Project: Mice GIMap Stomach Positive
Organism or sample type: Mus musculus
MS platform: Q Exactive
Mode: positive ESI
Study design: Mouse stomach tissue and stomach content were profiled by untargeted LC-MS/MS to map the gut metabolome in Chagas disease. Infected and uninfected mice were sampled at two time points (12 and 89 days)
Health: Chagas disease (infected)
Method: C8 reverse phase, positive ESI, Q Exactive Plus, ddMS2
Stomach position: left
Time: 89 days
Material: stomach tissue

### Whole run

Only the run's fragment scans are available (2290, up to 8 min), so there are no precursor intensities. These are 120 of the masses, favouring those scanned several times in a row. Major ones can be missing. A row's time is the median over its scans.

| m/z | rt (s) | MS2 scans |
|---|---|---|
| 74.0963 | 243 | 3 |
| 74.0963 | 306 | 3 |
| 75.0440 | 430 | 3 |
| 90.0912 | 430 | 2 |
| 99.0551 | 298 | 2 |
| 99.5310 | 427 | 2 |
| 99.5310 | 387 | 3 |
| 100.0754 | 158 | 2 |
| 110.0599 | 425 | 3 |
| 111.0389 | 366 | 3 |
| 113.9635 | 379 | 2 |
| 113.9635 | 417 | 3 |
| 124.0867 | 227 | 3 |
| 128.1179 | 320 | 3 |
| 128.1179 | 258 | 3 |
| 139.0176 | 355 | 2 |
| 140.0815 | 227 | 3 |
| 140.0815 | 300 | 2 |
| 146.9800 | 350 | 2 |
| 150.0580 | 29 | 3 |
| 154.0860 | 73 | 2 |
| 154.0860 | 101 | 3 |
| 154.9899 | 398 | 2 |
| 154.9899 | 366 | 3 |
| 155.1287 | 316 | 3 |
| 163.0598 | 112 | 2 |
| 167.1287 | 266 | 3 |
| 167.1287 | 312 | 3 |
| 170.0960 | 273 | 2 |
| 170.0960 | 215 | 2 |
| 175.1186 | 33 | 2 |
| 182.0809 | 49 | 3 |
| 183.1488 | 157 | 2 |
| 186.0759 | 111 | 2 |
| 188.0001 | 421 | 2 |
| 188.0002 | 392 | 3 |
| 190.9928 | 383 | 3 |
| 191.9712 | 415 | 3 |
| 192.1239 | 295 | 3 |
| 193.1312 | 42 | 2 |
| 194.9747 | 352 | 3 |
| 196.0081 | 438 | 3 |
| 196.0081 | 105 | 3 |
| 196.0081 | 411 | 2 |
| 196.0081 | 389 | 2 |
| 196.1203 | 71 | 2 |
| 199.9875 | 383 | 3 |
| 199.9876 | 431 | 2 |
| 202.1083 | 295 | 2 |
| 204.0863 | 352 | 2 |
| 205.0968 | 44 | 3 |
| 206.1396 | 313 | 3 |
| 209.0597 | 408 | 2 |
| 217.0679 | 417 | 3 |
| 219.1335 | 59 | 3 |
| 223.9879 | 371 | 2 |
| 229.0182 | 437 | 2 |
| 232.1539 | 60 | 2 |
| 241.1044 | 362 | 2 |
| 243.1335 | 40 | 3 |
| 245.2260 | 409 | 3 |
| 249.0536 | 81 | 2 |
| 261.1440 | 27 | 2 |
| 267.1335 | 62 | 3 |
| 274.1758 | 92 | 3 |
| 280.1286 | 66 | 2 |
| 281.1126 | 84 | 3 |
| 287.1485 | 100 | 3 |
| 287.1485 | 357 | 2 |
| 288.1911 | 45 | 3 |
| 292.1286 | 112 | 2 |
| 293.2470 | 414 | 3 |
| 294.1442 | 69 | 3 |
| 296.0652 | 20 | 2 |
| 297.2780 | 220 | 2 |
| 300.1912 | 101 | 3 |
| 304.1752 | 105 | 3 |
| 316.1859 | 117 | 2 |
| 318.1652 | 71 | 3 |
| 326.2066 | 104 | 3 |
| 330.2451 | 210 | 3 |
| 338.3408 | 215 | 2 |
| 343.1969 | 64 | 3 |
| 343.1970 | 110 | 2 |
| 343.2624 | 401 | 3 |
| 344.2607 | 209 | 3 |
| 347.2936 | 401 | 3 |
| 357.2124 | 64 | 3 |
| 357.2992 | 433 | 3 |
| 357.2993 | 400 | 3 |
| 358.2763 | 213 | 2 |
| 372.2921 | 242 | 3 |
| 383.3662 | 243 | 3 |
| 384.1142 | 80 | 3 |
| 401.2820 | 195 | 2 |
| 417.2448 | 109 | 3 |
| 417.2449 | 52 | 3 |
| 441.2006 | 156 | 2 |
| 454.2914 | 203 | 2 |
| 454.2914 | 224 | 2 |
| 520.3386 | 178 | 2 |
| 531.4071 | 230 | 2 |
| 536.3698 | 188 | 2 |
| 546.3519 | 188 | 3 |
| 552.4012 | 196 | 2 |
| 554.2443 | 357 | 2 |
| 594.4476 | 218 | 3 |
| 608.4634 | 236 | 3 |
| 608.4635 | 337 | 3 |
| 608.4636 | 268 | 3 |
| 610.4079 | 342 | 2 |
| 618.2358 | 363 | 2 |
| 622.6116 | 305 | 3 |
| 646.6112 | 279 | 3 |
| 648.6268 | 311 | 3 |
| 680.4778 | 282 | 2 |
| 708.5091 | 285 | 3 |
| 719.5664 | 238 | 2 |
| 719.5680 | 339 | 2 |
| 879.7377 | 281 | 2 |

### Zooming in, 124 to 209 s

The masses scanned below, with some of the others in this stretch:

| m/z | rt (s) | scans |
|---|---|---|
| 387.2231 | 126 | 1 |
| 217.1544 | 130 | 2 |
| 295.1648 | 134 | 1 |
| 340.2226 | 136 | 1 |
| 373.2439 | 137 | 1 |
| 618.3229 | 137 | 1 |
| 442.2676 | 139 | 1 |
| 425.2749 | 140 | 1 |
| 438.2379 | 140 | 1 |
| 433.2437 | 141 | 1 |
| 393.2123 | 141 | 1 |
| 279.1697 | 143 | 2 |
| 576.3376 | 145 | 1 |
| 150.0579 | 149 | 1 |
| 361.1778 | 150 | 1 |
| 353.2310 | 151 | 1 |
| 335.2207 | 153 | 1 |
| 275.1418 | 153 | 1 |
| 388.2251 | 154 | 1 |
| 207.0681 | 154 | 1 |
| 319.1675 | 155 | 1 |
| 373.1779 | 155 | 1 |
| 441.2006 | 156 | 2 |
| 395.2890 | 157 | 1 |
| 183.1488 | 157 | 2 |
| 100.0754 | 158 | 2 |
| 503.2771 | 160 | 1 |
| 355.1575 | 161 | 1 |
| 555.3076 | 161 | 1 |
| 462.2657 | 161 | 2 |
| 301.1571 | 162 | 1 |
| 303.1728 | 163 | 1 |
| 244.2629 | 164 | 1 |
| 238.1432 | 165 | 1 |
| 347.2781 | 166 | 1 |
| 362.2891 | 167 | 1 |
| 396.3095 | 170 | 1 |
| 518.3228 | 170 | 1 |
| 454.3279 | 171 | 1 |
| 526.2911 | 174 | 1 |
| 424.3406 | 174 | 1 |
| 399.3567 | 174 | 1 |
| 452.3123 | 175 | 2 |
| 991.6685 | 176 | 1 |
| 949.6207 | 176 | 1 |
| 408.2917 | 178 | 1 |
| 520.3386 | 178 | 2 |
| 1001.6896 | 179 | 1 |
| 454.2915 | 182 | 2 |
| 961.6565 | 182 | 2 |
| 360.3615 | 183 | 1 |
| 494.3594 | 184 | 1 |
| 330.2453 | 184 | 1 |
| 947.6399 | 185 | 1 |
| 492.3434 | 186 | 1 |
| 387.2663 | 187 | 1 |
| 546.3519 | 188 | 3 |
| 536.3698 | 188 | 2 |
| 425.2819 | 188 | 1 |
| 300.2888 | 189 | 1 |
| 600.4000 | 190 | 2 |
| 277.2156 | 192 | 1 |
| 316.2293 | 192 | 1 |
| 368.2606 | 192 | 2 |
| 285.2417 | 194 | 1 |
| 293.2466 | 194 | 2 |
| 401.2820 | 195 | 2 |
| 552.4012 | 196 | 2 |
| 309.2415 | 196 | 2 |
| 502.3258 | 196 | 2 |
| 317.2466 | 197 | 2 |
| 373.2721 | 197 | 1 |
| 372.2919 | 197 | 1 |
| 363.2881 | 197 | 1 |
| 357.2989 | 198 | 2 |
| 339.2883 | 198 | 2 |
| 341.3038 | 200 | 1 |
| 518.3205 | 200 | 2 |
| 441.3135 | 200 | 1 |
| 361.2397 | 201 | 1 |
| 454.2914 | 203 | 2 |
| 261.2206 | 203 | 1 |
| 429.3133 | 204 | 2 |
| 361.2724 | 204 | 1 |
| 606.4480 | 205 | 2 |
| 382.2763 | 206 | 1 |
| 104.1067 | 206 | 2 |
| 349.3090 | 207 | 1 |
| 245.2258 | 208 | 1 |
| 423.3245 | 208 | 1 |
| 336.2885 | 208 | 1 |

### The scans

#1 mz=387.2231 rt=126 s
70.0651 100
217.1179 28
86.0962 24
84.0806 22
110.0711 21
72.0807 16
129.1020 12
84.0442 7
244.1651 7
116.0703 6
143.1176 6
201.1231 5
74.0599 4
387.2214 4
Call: Ion C17H31N4O6+, likely [M+H]+ of C17H30N4O6; structure open. Class: Polypeptides.
Assigned peaks:
- 70.0651 C4H8N+
- 72.0807 C4H10N+
- 74.0599 C3H8NO+
- 84.0442 C4H6NO+
- 84.0806 C5H10N+
- 86.0962 C5H12N+
- 110.0711 C5H8N3+
- 116.0703 C5H10NO2+
- 129.1020 C6H13N2O+
- 143.1176 C7H15N2O+
- 201.1231 C9H17N2O3+ (C8H14N2O3 lost)
- 217.1179 C9H17N2O4+ (C8H14N2O2 lost)
- 244.1651 C11H22N3O3+ (C6H9NO3 lost)
- 387.2214 C17H31N4O6+ (precursor)
Candidates for C17H30N4O6 [M+H]+, with the chance of each:
- CCC(C)C(NC(=O)CN)C(=O)N1CCCC1C(=O)NC(C(=O)O)C(C)O (in silico): 7%
- CC(C)CC(NC(=O)CN)C(=O)N1CCCC1C(=O)NC(C(=O)O)C(C)O (in silico): 3%
- not listed: 90%

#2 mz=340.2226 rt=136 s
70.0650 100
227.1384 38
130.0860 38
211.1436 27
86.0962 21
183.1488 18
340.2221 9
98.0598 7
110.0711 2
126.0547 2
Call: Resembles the [M+H]+ spectrum of diprotin A (CCC(C)C(N)C(=O)N1CCCC1C(=O)NC(C(=O)O)C(C)CC, m/z 342.2387); the precursor differs by -H2. Formula C17H29N3O4, [M+H]+. The formula is firmer than the structure.
Assigned peaks:
- 70.0650 C4H8N+
- 86.0962 C5H12N+
- 98.0598 C5H8NO+
- 126.0547 C6H8NO2+
- 130.0860 C6H12NO2+
- 183.1488 C10H19N2O+ (C7H11NO3 lost)
- 211.1436 C11H19N2O2+ (C6H11NO2 lost)
- 227.1384 C11H19N2O3+ (C6H11NO lost)
- 340.2221 C17H30N3O4+ (precursor)

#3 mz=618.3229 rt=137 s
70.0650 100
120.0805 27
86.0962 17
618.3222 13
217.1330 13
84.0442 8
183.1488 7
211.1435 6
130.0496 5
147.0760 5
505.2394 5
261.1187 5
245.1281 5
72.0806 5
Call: Ion C29H44N7O8+, likely [M+H]+ of C29H43N7O8; structure open. Class: Polypeptides.
Assigned peaks:
- 70.0650 C4H8N+
- 72.0806 C4H10N+
- 84.0442 C4H6NO+
- 86.0962 C5H12N+
- 120.0805 C8H10N+
- 130.0496 C5H8NO3+
- 147.0760 C5H11N2O3+
- 183.1488 C10H19N2O+
- 211.1435 C11H19N2O2+
- 217.1330 C13H17N2O+
- 245.1281 C14H17N2O2+
- 261.1187 C9H17N4O5+
- 505.2394 C23H33N6O7+ (C6H11NO lost)
- 618.3222 C29H44N7O8+ (precursor)
Candidates for C29H43N7O8 [M+H]+, with the chance of each:
- CC(C)CC(N)C(=O)N1CCCC1C(=O)NC(Cc1ccccc1)C(=O)NC(CC(N)=O)C(=O)NC(CCC(N)=O)C(=O)O (in silico): 8%
- CCC(C)C(N)C(=O)N1CCCC1C(=O)NC(Cc1ccccc1)C(=O)NC(CC(N)=O)C(=O)NC(CCC(N)=O)C(=O)O (in silico): 3%
- not listed: 89%

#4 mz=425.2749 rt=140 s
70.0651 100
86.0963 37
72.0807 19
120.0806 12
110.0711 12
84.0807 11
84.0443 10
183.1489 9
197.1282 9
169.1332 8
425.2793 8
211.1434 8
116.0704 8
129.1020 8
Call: Ion C21H37N4O5+, likely [M+H]+ of C21H36N4O5; structure open. Class: Polypeptides.
Assigned peaks:
- 70.0651 C4H8N+
- 72.0807 C4H10N+
- 84.0443 C4H6NO+
- 84.0807 C5H10N+
- 86.0963 C5H12N+
- 110.0711 C5H8N3+
- 116.0704 C5H10NO2+
- 120.0806 C8H10N+
- 129.1020 C6H13N2O+
- 169.1332 C9H17N2O+
- 183.1489 C10H19N2O+
- 197.1282 C10H17N2O2+
- 211.1434 C11H19N2O2+
- 425.2793 C21H37N4O5+ (precursor)
Candidates for C21H36N4O5 [M+H]+, with the chance of each:
- CCC(C)C(NC(=O)C1CCCN1C(=O)C(N)C(C)C)C(=O)N1CCCC1C(=O)O (in silico): 12%
- not listed: 88%

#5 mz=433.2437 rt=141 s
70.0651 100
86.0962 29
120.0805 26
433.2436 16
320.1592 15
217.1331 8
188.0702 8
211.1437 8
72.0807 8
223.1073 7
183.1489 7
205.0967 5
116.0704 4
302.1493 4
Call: Ion C22H33N4O5+, likely [M+H]+ of C22H32N4O5; structure open. Class: Polypeptides.
Assigned peaks:
- 70.0651 C4H8N+
- 72.0807 C4H10N+
- 86.0962 C5H12N+
- 120.0805 C8H10N+
- 183.1489 C10H19N2O+
- 188.0702 C11H10NO2+
- 205.0967 C11H13N2O2+
- 211.1437 C11H19N2O2+
- 217.1331 C13H17N2O+
- 223.1073 C11H15N2O3+
- 320.1592 C16H22N3O4+ (C6H11NO lost)
- 433.2436 C22H33N4O5+ (precursor)
Candidates for C22H32N4O5 [M+H]+, with the chance of each:
- CCC(C)C(N)C(=O)N1CCCC1C(=O)NC(Cc1ccccc1)C(=O)NCC(=O)O (in silico): 13%
- CC(C)CC(N)C(=O)N1CCCC1C(=O)NC(Cc1ccccc1)C(=O)NCC(=O)O (in silico): 7%
- not listed: 80%

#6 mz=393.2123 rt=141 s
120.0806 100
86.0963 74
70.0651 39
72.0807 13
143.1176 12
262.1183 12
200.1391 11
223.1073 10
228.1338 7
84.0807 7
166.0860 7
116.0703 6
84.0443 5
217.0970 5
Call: Ion C19H29N4O5+, likely [M+H]+ of C19H28N4O5; structure open. Class: Polypeptides.
Assigned peaks:
- 70.0651 C4H8N+
- 72.0807 C4H10N+
- 84.0443 C4H6NO+
- 84.0807 C5H10N+
- 86.0963 C5H12N+
- 116.0703 C5H10NO2+
- 120.0806 C8H10N+
- 143.1176 C7H15N2O+
- 166.0860 C9H12NO2+
- 200.1391 C9H18N3O2+ (C10H11NO3 lost)
- 217.0970 C12H13N2O2+ (C7H16N2O3 lost)
- 223.1073 C11H15N2O3+ (C8H14N2O2 lost)
- 228.1338 C10H18N3O3+ (C9H11NO2 lost)
- 262.1183 C13H16N3O3+ (C6H13NO2 lost)

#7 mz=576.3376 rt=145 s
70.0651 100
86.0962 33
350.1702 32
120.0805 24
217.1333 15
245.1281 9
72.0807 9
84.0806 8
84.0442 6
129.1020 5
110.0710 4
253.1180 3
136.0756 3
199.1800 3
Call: Ion C29H46N5O7+, likely [M+H]+ of C29H45N5O7; structure open. Class: Polypeptides.
Assigned peaks:
- 70.0651 C4H8N+
- 72.0807 C4H10N+
- 84.0442 C4H6NO+
- 84.0806 C5H10N+
- 86.0962 C5H12N+
- 110.0710 C5H8N3+
- 120.0805 C8H10N+
- 129.1020 C6H13N2O+
- 217.1333 C13H17N2O+
- 245.1281 C14H17N2O2+
- 350.1702 C17H24N3O5+

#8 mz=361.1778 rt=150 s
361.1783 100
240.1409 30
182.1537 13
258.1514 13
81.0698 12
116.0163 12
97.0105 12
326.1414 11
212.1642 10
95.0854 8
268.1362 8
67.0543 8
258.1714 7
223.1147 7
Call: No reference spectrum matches. Tentative formulas, best first: C16H29N2O5S+ 0.56. Top candidate: [M+H]+ of C16H28N2O5S. If C16H29N2O5S+: fragment formulas: 326.1414 C16H24NO4S+, 268.1362 C14H22NO2S+, 258.1514 C13H24NO2S+, 240.1409 C13H22NOS+, 223.1147 C13H19OS+, 212.1642 C12H22NO2+, 182.1537 C11H20NO+, 116.0163 C4H6NOS+, 97.0105 C5H5S+, 95.0854 C7H11+, 81.0698 C6H9+, 67.0543 C5H7+. Losses from the precursor: H2O + NH3 to 326.1414.

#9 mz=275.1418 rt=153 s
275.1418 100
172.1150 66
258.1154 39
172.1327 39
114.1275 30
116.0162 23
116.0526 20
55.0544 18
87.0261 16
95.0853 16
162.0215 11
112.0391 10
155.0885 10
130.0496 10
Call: Ion C12H23N2O3S+, likely [M+H]+ of C12H22N2O3S; structure open. Class: Carboxylic acids and derivatives.
Assigned peaks:
- 55.0544 C4H7+
- 87.0261 C4H7S+ (C8H16N2O3 lost)
- 95.0853 C7H11+ (C5H12N2O3S lost)
- 112.0391 C5H6NO2+ (C7H17NOS lost)
- 114.1275 C7H16N+ (C5H7NO3S lost)
- 116.0162 C4H6NOS+ (C8H17NO2 lost)
- 116.0526 C5H10NS+ (C7H13NO3 lost)
- 130.0496 C5H8NO3+ (C7H15NS lost)
- 155.0885 C9H15S+ (C3H8N2O3 lost)
- 162.0215 C5H8NO3S+ (C7H15N lost)
- 172.1150 C9H18NS+ (C3H5NO3 lost)
- 172.1327 C9H18NO2+ (C3H5NOS lost)
- 258.1154 C12H20NO3S+ (NH3 lost)
- 275.1418 C12H23N2O3S+ (precursor)
Candidates for C12H22N2O3S [M+H]+, with the chance of each:
- CCCCCCC1NC(C(=O)NCC(=O)O)CS1 (in silico): 19%
- not listed: 81%

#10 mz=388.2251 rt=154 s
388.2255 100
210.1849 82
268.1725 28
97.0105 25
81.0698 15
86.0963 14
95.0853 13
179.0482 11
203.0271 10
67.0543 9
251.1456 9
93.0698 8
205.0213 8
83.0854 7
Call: C18H34N3O4S+ fits the precursor's mass; [M+H]+ of C18H33N3O4S. Structure not assigned.
Assigned peaks:
- 67.0543 C5H7+
- 81.0698 C6H9+
- 83.0854 C6H11+
- 86.0963 C5H12N+
- 93.0698 C7H9+
- 95.0853 C7H11+
- 97.0105 C5H5S+
- 203.0271 C10H7N2OS+
- 210.1849 C13H24NO+ (C5H10N2O3S lost)
- 251.1456 C15H23OS+ (C3H11N3O3 lost)
- 268.1725 C15H26NOS+ (C3H8N2O3 lost)
- 388.2255 C18H34N3O4S+ (precursor)

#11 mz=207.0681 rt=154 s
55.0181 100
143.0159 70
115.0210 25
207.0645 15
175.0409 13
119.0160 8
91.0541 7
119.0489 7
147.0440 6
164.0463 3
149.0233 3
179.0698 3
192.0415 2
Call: [M+H]+ of C8H14O4S, probably methyl 3-(3-methoxy-3-oxopropyl)sulfanylpropanoate, COC(=O)CCSCCC(=O)OC.
Assigned peaks:
- 55.0181 C3H3O+ (C5H12O3S lost)
- 91.0541 C7H7+
- 115.0210 C5H7OS+ (C3H8O3 lost)
- 119.0160 C4H7O2S+ from *SCCC(=O)OC
- 119.0489 C8H7O+
- 143.0159 C6H7O2S+
Candidates for C8H14O4S [M+H]+, with the chance of each:
- methyl 3-(3-methoxy-3-oxopropyl)sulfanylpropanoate, COC(=O)CCSCCC(=O)OC: 71%
- not listed: 29%

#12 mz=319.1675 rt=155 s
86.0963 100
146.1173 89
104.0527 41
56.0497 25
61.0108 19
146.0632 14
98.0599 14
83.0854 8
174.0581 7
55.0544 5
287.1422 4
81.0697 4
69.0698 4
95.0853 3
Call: Ion C14H27N2O4S+, likely [M+H]+ of C14H26N2O4S; structure open. Class: Carboxylic acids and derivatives.
Assigned peaks:
- 55.0544 C4H7+
- 56.0497 C3H6N+
- 61.0108 C2H5S+
- 83.0854 C6H11+
- 86.0963 C5H12N+
- 98.0599 C5H8NO+
- 104.0527 C4H10NS+
- 146.0632 C6H12NOS+ (C8H15NO3 lost)
- 146.1173 C7H16NO2+ (C7H11NO2S lost)
- 174.0581 C7H12NO2S+ (C7H15NO2 lost)
- 287.1422 C13H23N2O3S+ (CH4O lost)
Candidates for C14H26N2O4S [M+H]+, with the chance of each:
- COC(=O)C(CC(C)C)NC(=O)C(CCSC)NC(C)=O (in silico): 20%
- not listed: 80%

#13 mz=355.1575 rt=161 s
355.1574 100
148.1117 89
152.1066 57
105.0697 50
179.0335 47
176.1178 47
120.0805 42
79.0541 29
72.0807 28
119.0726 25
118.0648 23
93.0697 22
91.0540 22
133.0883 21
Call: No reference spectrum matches. Tentative formulas, best first: C19H23N4OS+ 0.38. Small ions: 152.1066 C9H14NO+, 148.1117 C10H14N+, 120.0805 C8H10N+, 118.0648 C8H8N+, 105.0697 C8H9+, 93.0697 C7H9+, 91.0540 C7H7+, 79.0541 C6H7+, 72.0807 C4H10N+. Commonly read as 120.0805 (phenylalanine immonium), 91.0540 (benzyl or tropylium), though other structures fit.

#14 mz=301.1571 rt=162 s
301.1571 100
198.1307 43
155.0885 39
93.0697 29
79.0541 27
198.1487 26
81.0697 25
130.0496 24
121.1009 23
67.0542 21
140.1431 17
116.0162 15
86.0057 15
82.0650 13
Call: Ion formula probably C14H25N2O3S+.
Assigned peaks:
- 67.0542 C5H7+
- 79.0541 C6H7+
- 81.0697 C6H9+
- 82.0650 C5H8N+
- 86.0057 C3H4NS+
- 93.0697 C7H9+
- 116.0162 C4H6NOS+ (C10H19NO2 lost)
- 121.1009 C9H13+ (C5H12N2O3S lost)
- 130.0496 C5H8NO3+ (C9H17NS lost)
- 140.1431 C9H18N+ (C5H7NO3S lost)
- 155.0885 C9H15S+ (C5H10N2O3 lost)
- 198.1307 C11H20NS+ (C3H5NO3 lost)
- 198.1487 C11H20NO2+ (C3H5NOS lost)
- 301.1571 C14H25N2O3S+ (precursor)
Candidates for C14H24N2O3S [M+H]+, with the chance of each:
- CCCCCC=CCC1NC(C(=O)NCC(=O)O)CS1 (in silico): 19%
- not listed: 81%

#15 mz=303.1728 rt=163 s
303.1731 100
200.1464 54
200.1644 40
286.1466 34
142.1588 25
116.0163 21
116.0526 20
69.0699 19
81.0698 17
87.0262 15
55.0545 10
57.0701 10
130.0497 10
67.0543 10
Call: The ion is C14H27N2O3S+. Class: Carboxylic acids and derivatives.
Assigned peaks:
- 55.0545 C4H7+
- 57.0701 C4H9+
- 67.0543 C5H7+
- 69.0699 C5H9+
- 81.0698 C6H9+
- 87.0262 C4H7S+
- 116.0163 C4H6NOS+ (C10H21NO2 lost)
- 116.0526 C5H10NS+ (C9H17NO3 lost)
- 130.0497 C5H8NO3+ (C9H19NS lost)
- 142.1588 C9H20N+ (C5H7NO3S lost)
- 200.1464 C11H22NS+ (C3H5NO3 lost)
- 200.1644 C11H22NO2+ (C3H5NOS lost)
- 286.1466 C14H24NO3S+ (NH3 lost)
- 303.1731 C14H27N2O3S+ (precursor)

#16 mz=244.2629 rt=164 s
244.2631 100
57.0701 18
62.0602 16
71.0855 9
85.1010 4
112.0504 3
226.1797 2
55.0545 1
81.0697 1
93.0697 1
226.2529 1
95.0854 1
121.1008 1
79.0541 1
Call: Ion C15H34NO+, likely [M+H]+ of C15H33NO; structure open.
Assigned peaks:
- 55.0545 C4H7+
- 57.0701 C4H9+ (C11H25NO lost)
- 62.0602 C2H8NO+ (C13H26 lost)
- 71.0855 C5H11+ (C10H23NO lost)
- 81.0697 C6H9+
- 85.1010 C6H13+ (C9H21NO lost)
- 95.0854 C7H11+
- 226.2529 C15H32N+ (H2O lost)
- 244.2631 C15H34NO+ (precursor)
Candidates for C15H33NO [M+H]+, with the chance of each:
- 2-(tridecan-2-ylamino)ethanol, CCCCCCCCCCCC(C)NCCO: 15%
- not listed: 85%

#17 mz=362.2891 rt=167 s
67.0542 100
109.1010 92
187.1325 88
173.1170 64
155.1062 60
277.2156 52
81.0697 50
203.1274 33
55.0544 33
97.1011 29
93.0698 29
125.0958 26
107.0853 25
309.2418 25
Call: The ion is C19H40NO5+. Class: Fatty Acyls.
Assigned peaks:
- 55.0544 C4H7+
- 67.0542 C5H7+
- 81.0697 C6H9+
- 93.0698 C7H9+
- 97.1011 C7H13+
- 107.0853 C8H11+
- 109.1010 C8H13+
- 125.0958 C8H13O+
- 155.1062 C9H15O2+
- 173.1170 C9H17O3+ (C10H23NO2 lost)
- 187.1325 C10H19O3+ (C9H21NO2 lost)
- 203.1274 C10H19O4+ (C9H21NO lost)
- 277.2156 C18H29O2+
- 309.2418 C19H33O3+ (2 H2O + NH3 lost)

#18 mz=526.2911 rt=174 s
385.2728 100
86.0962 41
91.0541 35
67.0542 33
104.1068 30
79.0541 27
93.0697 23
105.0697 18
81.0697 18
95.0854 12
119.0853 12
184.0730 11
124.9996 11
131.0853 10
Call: The ion is C27H45NO7P+. Class: Glycerophospholipids.
Assigned peaks:
- 67.0542 C5H7+
- 79.0541 C6H7+
- 81.0697 C6H9+
- 86.0962 C5H12N+
- 91.0541 C7H7+
- 93.0697 C7H9+
- 95.0854 C7H11+
- 104.1068 C5H14NO+
- 105.0697 C8H9+
- 119.0853 C9H11+
- 124.9996 C2H6O4P+
- 131.0853 C10H11+
- 184.0730 C5H15NO4P+
- 385.2728 C25H37O3+ (C2H8NO4P lost)

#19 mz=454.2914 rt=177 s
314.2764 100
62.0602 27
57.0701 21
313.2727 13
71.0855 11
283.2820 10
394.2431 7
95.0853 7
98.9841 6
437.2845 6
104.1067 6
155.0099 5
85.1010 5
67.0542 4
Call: The ion is C21H45NO7P+.

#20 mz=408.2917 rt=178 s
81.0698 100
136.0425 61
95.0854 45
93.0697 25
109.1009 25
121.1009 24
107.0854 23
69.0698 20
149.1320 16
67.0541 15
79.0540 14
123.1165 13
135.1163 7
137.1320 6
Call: Ion C24H42NO2S+, likely [M+H]+ of C24H41NO2S; structure open. Class: Prenol lipids.
Assigned peaks:
- 67.0541 C5H7+
- 69.0698 C5H9+
- 79.0540 C6H7+
- 81.0698 C6H9+
- 93.0697 C7H9+
- 95.0854 C7H11+
- 107.0854 C8H11+
- 109.1009 C8H13+
- 121.1009 C9H13+
- 123.1165 C9H15+
- 135.1163 C10H15+
- 136.0425 C4H10NO2S+
- 137.1320 C10H17+
- 149.1320 C11H17+
Candidates for C24H41NO2S [M+H]+, with the chance of each:
- COC(=O)C(N)CSCC=C(C)CCC=C(C)CCC=C(C)CCC=C(C)C: 37%
- COC(=O)C(CS)NCC=C(C)CCC=C(C)CCC=C(C)CCC=C(C)C: 4%
- COC(=O)C(N)CSC(C=C(C)CCC=C(C)C)CC=C(C)CCC=C(C)C: 3%
- not listed: 56%

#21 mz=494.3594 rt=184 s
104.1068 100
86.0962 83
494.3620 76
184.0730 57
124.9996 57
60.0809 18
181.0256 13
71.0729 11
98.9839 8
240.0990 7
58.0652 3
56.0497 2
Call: [M+H]+ of LPC O-17:1, C25H52NO6P.
Assigned peaks:
- 60.0809 C3H10N+
- 86.0962 C5H12N+
- 98.9839 H4O4P+
- 104.1068 C5H14NO+
- 124.9996 C2H6O4P+
- 181.0256 C5H10O5P+
- 184.0730 C5H15NO4P+
- 240.0990 C8H19NO5P+
- 494.3620 C25H53NO6P+ (precursor)

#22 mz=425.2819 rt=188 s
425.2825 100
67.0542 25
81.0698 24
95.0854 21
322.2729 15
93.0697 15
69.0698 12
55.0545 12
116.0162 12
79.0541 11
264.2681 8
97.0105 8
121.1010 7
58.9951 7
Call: C23H41N2O3S+ fits the precursor's mass; [M+H]+ of C23H40N2O3S. Structure not assigned.
Assigned peaks:
- 55.0545 C4H7+
- 58.9951 C2H3S+
- 67.0542 C5H7+
- 69.0698 C5H9+
- 79.0541 C6H7+
- 81.0698 C6H9+
- 93.0697 C7H9+
- 95.0854 C7H11+
- 97.0105 C5H5S+
- 116.0162 C4H6NOS+
- 121.1010 C9H13+
- 264.2681 C18H34N+ (C5H7NO3S lost)
- 322.2729 C20H36NO2+ (C3H5NOS lost)
- 425.2825 C23H41N2O3S+ (precursor)

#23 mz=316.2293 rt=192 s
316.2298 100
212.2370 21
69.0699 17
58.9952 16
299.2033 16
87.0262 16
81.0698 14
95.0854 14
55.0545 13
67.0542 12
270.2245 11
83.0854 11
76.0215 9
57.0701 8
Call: Ion C17H34NO2S+, likely [M+H]+ of C17H33NO2S; structure open. Class: Carboxylic acids and derivatives.
Assigned peaks:
- 55.0545 C4H7+
- 57.0701 C4H9+
- 58.9952 C2H3S+
- 67.0542 C5H7+
- 69.0699 C5H9+
- 76.0215 C2H6NS+
- 81.0698 C6H9+
- 83.0854 C6H11+
- 87.0262 C4H7S+
- 95.0854 C7H11+
- 212.2370 C14H30N+ (C3H4O2S lost)
- 270.2245 C16H32NS+ (CH2O2 lost)
- 299.2033 C17H31O2S+ (NH3 lost)
- 316.2298 C17H34NO2S+ (precursor)
Candidates for C17H33NO2S [M+H]+, with the chance of each:
- 2-tridecyl-1,3-thiazolidine-4-carboxylic acid, CCCCCCCCCCCCCC1NC(C(=O)O)CS1: 42%
- not listed: 58%

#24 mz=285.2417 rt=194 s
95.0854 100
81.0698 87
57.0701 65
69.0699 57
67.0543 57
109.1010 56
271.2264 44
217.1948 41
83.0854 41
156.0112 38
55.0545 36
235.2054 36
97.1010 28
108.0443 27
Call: Ion C17H33O3+, likely [M+H]+ of C17H32O3; structure open.
Assigned peaks:
- 55.0545 C4H7+
- 57.0701 C4H9+
- 67.0543 C5H7+
- 69.0699 C5H9+
- 81.0698 C6H9+
- 83.0854 C6H11+
- 95.0854 C7H11+ (C10H22O3 lost)
- 97.1010 C7H13+ (C10H20O3 lost)
- 109.1010 C8H13+ (C9H20O3 lost)
- 217.1948 C16H25+
- 235.2054 C16H27O+
- 271.2264 C16H31O3+ (CH2 lost)
Candidates for C17H32O3 [M+H]+, with the chance of each:
- methyl 9-oxo-hexadecanoate, CCCCCCCC(=O)CCCCCCCC(=O)OC: 31%
- methyl 12-oxohexadecanoate, CCCCC(=O)CCCCCCCCCCC(=O)OC: 8%
- not listed: 61%

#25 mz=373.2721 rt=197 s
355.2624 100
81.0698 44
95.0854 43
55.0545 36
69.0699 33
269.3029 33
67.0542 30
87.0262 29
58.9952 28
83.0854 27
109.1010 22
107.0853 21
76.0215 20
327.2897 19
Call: Ion formula probably C24H37O3+.
Assigned peaks:
- 55.0545 C4H7+
- 67.0542 C5H7+
- 69.0699 C5H9+
- 81.0698 C6H9+
- 83.0854 C6H11+
- 95.0854 C7H11+
- 107.0853 C8H11+
- 109.1010 C8H13+
- 355.2624 C24H35O2+ (H2O lost)

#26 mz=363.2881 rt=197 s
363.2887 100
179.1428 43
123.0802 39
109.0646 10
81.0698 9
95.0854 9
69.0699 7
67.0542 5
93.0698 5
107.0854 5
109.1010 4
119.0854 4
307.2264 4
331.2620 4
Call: The ion is C23H39O3+. Class: Fatty Acyls. Possibly formed in the source.
Assigned peaks:
- 67.0542 C5H7+
- 69.0699 C5H9+
- 81.0698 C6H9+
- 93.0698 C7H9+
- 95.0854 C7H11+
- 107.0854 C8H11+
- 109.0646 C7H9O+
- 109.1010 C8H13+
- 119.0854 C9H11+
- 123.0802 C8H11O+
- 179.1428 C12H19O+ (C11H20O2 lost)
- 307.2264 C19H31O3+ (C4H8 lost)
- 331.2620 C22H35O2+ (CH4O lost)
- 363.2887 C23H39O3+ (precursor)

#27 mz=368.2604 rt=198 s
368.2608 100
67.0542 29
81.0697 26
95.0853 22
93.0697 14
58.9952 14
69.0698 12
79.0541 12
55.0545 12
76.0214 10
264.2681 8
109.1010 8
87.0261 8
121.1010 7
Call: Ion C21H38NO2S+, likely [M+H]+ of C21H37NO2S; structure open. Class: Carboxylic acids and derivatives.
Assigned peaks:
- 55.0545 C4H7+
- 58.9952 C2H3S+
- 67.0542 C5H7+
- 69.0698 C5H9+
- 76.0214 C2H6NS+
- 79.0541 C6H7+
- 81.0697 C6H9+
- 87.0261 C4H7S+
- 93.0697 C7H9+
- 95.0853 C7H11+
- 109.1010 C8H13+
- 121.1010 C9H13+
- 264.2681 C18H34N+ (C3H4O2S lost)
- 368.2608 C21H38NO2S+ (precursor)
Candidates for C21H37NO2S [M+H]+, with the chance of each:
- CCCCCC=CCC=CCCCCCCCC1NC(C(=O)O)CS1 (in silico): 22%
- not listed: 78%

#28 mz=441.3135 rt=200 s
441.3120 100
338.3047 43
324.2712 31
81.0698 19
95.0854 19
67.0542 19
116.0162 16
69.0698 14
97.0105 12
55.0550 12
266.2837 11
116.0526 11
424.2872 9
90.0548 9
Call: Ion formula probably C24H45N2O3S+.
Assigned peaks:
- 55.0550 C4H7+
- 67.0542 C5H7+
- 69.0698 C5H9+
- 81.0698 C6H9+
- 90.0548 C3H8NO2+
- 95.0854 C7H11+
- 97.0105 C5H5S+
- 116.0162 C4H6NOS+
- 116.0526 C5H10NS+
- 266.2837 C18H36N+ (C6H9NO3S lost)
- 324.2712 C20H38NS+ (C4H7NO3 lost)
- 338.3047 C21H40NO2+ (C3H5NOS lost)
- 424.2872 C24H42NO3S+ (NH3 lost)
- 441.3120 C24H45N2O3S+ (precursor)

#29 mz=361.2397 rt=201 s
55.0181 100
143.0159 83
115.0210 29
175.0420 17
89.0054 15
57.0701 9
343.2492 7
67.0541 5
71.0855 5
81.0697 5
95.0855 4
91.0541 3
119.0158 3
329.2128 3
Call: Tentatively methyl 3-(3-dodecoxy-3-oxopropyl)sulfanylpropanoate, CCCCCCCCCCCCOC(=O)CCSCCC(=O)OC or a related isomer (C19H36O4S, [M+H]+). Class: Carboxylic acids and derivatives.
Assigned peaks:
- 55.0181 C3H3O+
- 57.0701 C4H9+
- 67.0541 C5H7+
- 71.0855 C5H11+
- 81.0697 C6H9+
- 89.0054 C3H5OS+
- 95.0855 C7H11+
- 115.0210 C5H7OS+
- 143.0159 C6H7O2S+
- 175.0420 C7H11O3S+ (C12H26O lost)

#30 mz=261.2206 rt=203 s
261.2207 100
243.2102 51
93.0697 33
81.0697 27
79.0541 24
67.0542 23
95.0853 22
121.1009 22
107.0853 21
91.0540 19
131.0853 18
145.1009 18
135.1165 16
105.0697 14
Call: The ion is C18H29O+.
Assigned peaks:
- 67.0542 C5H7+ (C13H22O lost)
- 79.0541 C6H7+ (C12H22O lost)
- 81.0697 C6H9+ (C12H20O lost)
- 91.0540 C7H7+ (C11H22O lost)
- 93.0697 C7H9+ (C11H20O lost)
- 95.0853 C7H11+ (C11H18O lost)
- 105.0697 C8H9+ (C10H20O lost)
- 107.0853 C8H11+ (C10H18O lost)
- 121.1009 C9H13+ (C9H16O lost)
- 131.0853 C10H11+ (C8H18O lost)
- 135.1165 C10H15+ (C8H14O lost)
- 145.1009 C11H13+ (C7H16O lost)
- 243.2102 C18H27+ (H2O lost)
- 261.2207 C18H29O+ (precursor)

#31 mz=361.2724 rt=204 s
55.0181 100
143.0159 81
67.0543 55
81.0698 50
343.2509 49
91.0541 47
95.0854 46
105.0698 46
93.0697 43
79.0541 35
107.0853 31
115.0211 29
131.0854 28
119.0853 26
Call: The ion is C23H37O3+.
Assigned peaks:
- 55.0181 C3H3O+
- 67.0543 C5H7+
- 79.0541 C6H7+
- 81.0698 C6H9+
- 91.0541 C7H7+
- 93.0697 C7H9+
- 95.0854 C7H11+
- 105.0698 C8H9+
- 107.0853 C8H11+
- 119.0853 C9H11+
- 131.0854 C10H11+

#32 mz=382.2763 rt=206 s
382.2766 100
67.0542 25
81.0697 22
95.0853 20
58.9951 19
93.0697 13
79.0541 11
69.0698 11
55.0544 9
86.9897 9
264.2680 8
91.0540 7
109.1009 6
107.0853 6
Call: Ion formula probably C22H40NO2S+.
Assigned peaks:
- 55.0544 C4H7+
- 58.9951 C2H3S+
- 67.0542 C5H7+
- 69.0698 C5H9+
- 79.0541 C6H7+
- 81.0697 C6H9+
- 86.9897 C3H3OS+
- 91.0540 C7H7+
- 93.0697 C7H9+
- 95.0853 C7H11+
- 107.0853 C8H11+
- 109.1009 C8H13+
- 264.2680 C18H34N+ (C4H6O2S lost)
- 382.2766 C22H40NO2S+ (precursor)
Candidates for C22H39NO2S [M+H]+, with the chance of each:
- CCCCCC=CCC=CCCCCCCCC1NC(C(=O)OC)CS1 (in silico): 15%
- not listed: 85%

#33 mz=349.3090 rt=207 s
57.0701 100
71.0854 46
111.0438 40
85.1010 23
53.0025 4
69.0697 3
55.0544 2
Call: The ion is C23H41O2+.
Assigned peaks:
- 57.0701 C4H9+
- 71.0854 C5H11+
- 85.1010 C6H13+
- 111.0438 C6H7O2+

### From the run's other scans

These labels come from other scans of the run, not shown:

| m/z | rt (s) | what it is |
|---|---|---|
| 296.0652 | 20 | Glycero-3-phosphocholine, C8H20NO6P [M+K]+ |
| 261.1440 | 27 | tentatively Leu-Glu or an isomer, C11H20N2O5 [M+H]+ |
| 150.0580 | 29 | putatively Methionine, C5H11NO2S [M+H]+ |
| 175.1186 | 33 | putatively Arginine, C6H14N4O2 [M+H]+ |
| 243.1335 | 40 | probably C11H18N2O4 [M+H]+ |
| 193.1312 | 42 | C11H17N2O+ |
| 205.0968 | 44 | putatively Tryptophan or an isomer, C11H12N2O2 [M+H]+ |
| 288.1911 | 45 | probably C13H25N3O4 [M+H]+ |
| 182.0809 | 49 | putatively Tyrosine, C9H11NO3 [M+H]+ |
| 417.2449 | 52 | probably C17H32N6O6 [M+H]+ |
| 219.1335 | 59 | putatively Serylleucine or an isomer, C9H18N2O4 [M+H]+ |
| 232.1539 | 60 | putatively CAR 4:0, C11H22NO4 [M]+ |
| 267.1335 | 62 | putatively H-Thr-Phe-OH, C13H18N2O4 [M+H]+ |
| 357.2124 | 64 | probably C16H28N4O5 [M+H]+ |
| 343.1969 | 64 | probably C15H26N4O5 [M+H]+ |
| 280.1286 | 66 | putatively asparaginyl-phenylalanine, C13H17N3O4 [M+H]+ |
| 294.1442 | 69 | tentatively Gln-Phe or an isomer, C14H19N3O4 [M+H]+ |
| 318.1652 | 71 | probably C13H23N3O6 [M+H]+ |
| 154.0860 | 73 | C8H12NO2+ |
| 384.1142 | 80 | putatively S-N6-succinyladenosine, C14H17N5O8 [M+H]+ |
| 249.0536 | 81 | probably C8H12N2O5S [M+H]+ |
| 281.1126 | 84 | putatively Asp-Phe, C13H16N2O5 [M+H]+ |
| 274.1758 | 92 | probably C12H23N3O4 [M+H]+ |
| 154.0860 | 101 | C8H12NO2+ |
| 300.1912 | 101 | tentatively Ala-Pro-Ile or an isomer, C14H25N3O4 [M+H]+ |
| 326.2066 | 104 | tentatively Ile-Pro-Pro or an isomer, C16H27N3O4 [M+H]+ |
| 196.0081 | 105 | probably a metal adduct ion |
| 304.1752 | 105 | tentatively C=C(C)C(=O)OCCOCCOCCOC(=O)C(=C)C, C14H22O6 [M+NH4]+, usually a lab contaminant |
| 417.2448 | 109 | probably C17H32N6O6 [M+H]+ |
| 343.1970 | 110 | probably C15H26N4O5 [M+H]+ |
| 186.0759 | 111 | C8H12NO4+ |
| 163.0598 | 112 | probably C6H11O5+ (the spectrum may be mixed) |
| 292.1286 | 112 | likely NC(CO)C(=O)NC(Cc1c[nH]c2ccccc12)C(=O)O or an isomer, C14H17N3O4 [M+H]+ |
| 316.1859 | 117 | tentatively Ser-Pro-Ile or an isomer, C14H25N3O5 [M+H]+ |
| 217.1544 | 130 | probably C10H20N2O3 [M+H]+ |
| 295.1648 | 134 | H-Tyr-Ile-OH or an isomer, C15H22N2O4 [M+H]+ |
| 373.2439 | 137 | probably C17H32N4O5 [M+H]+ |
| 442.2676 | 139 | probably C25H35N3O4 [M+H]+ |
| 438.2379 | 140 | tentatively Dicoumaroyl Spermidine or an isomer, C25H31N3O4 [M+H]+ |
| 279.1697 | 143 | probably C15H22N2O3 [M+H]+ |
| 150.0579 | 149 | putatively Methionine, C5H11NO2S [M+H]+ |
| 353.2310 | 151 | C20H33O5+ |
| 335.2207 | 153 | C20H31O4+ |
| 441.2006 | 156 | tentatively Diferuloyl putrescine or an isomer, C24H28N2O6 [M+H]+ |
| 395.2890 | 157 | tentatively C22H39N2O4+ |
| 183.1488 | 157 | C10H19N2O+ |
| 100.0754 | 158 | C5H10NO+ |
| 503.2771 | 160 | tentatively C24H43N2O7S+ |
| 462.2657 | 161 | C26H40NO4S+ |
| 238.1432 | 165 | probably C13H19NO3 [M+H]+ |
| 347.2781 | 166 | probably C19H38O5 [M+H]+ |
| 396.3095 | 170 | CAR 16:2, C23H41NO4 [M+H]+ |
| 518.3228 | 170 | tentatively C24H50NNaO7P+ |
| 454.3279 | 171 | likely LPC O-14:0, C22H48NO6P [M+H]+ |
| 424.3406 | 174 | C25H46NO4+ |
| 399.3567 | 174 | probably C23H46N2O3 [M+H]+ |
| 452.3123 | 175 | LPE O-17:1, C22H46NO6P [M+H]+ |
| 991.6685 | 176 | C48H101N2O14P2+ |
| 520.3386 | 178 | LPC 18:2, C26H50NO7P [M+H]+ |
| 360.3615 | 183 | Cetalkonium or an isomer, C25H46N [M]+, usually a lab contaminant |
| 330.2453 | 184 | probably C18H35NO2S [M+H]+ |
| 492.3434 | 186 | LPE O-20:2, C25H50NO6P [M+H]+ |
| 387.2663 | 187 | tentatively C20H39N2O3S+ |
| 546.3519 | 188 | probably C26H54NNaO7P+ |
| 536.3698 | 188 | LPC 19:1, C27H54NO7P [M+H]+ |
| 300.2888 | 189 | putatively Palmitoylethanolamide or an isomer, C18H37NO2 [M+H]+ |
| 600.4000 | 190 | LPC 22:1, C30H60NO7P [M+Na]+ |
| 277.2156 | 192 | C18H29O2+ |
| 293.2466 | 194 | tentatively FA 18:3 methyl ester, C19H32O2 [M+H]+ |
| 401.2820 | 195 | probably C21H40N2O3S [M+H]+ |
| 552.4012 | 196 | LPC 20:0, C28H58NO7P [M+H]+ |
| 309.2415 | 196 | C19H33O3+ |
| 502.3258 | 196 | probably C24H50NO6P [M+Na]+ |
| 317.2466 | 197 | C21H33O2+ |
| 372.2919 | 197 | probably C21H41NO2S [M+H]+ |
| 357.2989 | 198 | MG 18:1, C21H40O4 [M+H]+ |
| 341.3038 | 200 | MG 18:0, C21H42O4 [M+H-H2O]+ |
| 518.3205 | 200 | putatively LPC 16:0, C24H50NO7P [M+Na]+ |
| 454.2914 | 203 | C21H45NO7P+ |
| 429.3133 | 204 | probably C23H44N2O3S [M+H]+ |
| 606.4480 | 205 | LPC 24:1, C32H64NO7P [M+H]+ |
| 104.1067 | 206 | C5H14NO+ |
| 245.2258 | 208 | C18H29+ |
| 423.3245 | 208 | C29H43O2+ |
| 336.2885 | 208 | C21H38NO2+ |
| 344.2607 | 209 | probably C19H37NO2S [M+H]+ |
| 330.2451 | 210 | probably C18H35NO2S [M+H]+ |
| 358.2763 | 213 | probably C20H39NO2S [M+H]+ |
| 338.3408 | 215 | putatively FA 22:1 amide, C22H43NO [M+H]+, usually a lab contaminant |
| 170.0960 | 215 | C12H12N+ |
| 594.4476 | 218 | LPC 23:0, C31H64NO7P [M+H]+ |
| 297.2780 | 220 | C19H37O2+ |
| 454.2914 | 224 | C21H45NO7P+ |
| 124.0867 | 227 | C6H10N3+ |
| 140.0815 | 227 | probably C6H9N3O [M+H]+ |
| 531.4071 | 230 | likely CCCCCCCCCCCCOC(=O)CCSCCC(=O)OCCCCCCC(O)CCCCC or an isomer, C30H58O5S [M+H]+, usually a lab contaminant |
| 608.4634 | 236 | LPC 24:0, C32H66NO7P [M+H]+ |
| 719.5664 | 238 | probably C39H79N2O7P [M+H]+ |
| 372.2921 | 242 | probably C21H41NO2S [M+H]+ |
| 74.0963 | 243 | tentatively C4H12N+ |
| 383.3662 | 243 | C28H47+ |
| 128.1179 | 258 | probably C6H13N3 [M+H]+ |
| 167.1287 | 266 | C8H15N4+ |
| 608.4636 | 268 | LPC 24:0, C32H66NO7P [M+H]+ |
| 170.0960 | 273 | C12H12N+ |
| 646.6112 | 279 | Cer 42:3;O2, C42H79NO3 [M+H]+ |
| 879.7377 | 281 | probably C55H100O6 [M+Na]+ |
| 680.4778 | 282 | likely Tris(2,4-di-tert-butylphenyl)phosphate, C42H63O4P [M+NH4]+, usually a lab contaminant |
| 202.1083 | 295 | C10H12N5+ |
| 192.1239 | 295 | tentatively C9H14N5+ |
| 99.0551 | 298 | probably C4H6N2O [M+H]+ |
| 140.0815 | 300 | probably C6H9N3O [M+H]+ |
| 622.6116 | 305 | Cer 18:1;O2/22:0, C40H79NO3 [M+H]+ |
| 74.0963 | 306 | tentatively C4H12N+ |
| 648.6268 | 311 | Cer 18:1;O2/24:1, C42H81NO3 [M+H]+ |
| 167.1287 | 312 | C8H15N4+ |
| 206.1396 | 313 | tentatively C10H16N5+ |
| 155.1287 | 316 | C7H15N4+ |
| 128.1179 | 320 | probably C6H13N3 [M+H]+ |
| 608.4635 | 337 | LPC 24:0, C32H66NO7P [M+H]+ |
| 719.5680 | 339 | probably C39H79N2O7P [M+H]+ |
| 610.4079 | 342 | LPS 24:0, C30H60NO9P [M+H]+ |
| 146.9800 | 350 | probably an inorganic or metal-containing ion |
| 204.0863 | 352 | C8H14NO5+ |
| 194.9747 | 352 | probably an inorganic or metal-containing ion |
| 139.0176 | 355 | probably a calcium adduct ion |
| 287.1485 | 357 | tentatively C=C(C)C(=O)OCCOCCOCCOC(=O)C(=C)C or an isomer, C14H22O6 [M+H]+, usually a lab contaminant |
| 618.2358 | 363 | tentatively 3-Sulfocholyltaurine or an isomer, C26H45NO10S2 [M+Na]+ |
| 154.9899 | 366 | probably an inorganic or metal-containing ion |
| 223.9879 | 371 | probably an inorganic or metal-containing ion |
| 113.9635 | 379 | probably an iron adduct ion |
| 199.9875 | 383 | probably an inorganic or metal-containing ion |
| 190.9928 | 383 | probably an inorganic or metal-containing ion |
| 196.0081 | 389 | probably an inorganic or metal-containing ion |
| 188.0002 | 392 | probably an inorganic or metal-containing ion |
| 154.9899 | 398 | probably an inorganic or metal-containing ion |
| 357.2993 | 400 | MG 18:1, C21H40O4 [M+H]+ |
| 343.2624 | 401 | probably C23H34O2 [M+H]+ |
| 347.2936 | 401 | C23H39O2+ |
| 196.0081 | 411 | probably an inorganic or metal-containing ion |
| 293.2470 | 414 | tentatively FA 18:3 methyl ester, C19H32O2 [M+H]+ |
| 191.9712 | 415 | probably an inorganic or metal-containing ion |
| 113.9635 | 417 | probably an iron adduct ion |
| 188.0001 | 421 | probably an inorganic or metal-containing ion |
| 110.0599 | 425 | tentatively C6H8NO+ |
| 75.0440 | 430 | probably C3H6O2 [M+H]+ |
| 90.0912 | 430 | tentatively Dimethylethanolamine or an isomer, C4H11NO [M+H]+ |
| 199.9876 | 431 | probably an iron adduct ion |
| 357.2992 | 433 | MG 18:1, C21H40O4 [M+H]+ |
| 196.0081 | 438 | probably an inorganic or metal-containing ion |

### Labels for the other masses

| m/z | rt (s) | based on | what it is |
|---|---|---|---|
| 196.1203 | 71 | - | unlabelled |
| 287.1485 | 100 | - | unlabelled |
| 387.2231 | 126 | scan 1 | probably C17H30N4O6 [M+H]+ |
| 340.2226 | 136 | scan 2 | probably C17H29N3O4 [M+H]+ |
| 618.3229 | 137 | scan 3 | probably C29H43N7O8 [M+H]+ |
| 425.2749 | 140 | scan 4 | probably C21H36N4O5 [M+H]+ |
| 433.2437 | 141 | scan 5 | probably C22H32N4O5 [M+H]+ |
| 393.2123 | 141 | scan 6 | probably C19H28N4O5 [M+H]+ |
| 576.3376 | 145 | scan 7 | probably C29H45N5O7 [M+H]+ |
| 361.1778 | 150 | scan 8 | unlabelled |
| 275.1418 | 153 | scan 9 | probably C12H22N2O3S [M+H]+ |
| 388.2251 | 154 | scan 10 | probably C18H33N3O4S [M+H]+ |
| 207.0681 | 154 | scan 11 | likely methyl 3-(3-methoxy-3-oxopropyl)sulfanylpropanoate, C8H14O4S [M+H]+ |
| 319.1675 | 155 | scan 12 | probably C14H26N2O4S [M+H]+ |
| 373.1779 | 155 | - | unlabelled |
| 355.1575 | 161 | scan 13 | unlabelled |
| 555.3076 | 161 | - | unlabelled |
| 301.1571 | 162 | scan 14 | tentatively C14H25N2O3S+ |
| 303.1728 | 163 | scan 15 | C14H27N2O3S+ |
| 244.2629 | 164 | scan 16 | probably C15H33NO [M+H]+ |
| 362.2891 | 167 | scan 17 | C19H40NO5+ |
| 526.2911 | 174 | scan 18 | C27H45NO7P+ |
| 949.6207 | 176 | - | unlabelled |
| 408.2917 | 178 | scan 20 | probably C24H41NO2S [M+H]+ |
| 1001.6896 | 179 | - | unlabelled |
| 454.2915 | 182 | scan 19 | probably C21H45NO7P+ |
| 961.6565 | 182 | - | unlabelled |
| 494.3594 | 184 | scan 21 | LPC O-17:1, C25H52NO6P [M+H]+ |
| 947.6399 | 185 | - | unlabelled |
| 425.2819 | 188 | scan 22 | probably C23H40N2O3S [M+H]+ |
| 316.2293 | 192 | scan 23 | probably C17H33NO2S [M+H]+ |
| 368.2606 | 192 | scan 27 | probably C21H37NO2S [M+H]+ |
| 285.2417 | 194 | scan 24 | probably C17H32O3 [M+H]+ |
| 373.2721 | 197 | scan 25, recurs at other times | tentatively C24H37O3+ (perhaps background, or a peak's tail) |
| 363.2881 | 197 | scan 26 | C23H39O3+ |
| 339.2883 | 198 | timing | probably [M+H-H2O]+ of the molecule that gives 357.2989 (MG 18:1) |
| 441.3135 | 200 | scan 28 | tentatively C24H45N2O3S+ |
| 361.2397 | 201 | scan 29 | tentatively methyl 3-(3-dodecoxy-3-oxopropyl)sulfanylpropanoate or an isomer, C19H36O4S [M+H]+, usually a lab contaminant |
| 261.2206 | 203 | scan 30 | C18H29O+ |
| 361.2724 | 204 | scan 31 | C23H37O3+ |
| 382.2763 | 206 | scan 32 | tentatively C22H40NO2S+ |
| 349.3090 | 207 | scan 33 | C23H41O2+ |
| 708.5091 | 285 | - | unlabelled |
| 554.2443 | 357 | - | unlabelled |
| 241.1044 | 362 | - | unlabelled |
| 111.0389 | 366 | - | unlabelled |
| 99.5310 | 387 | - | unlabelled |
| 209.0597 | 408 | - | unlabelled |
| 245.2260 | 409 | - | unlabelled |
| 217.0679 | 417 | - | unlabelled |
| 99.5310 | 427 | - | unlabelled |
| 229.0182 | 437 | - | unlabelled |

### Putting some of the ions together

- At 198 s, 2 masses probably come from one molecule, MG 18:1 (C21H40O4): 357.2989 [M+H]+ and 339.2883 [M+H-H2O]+.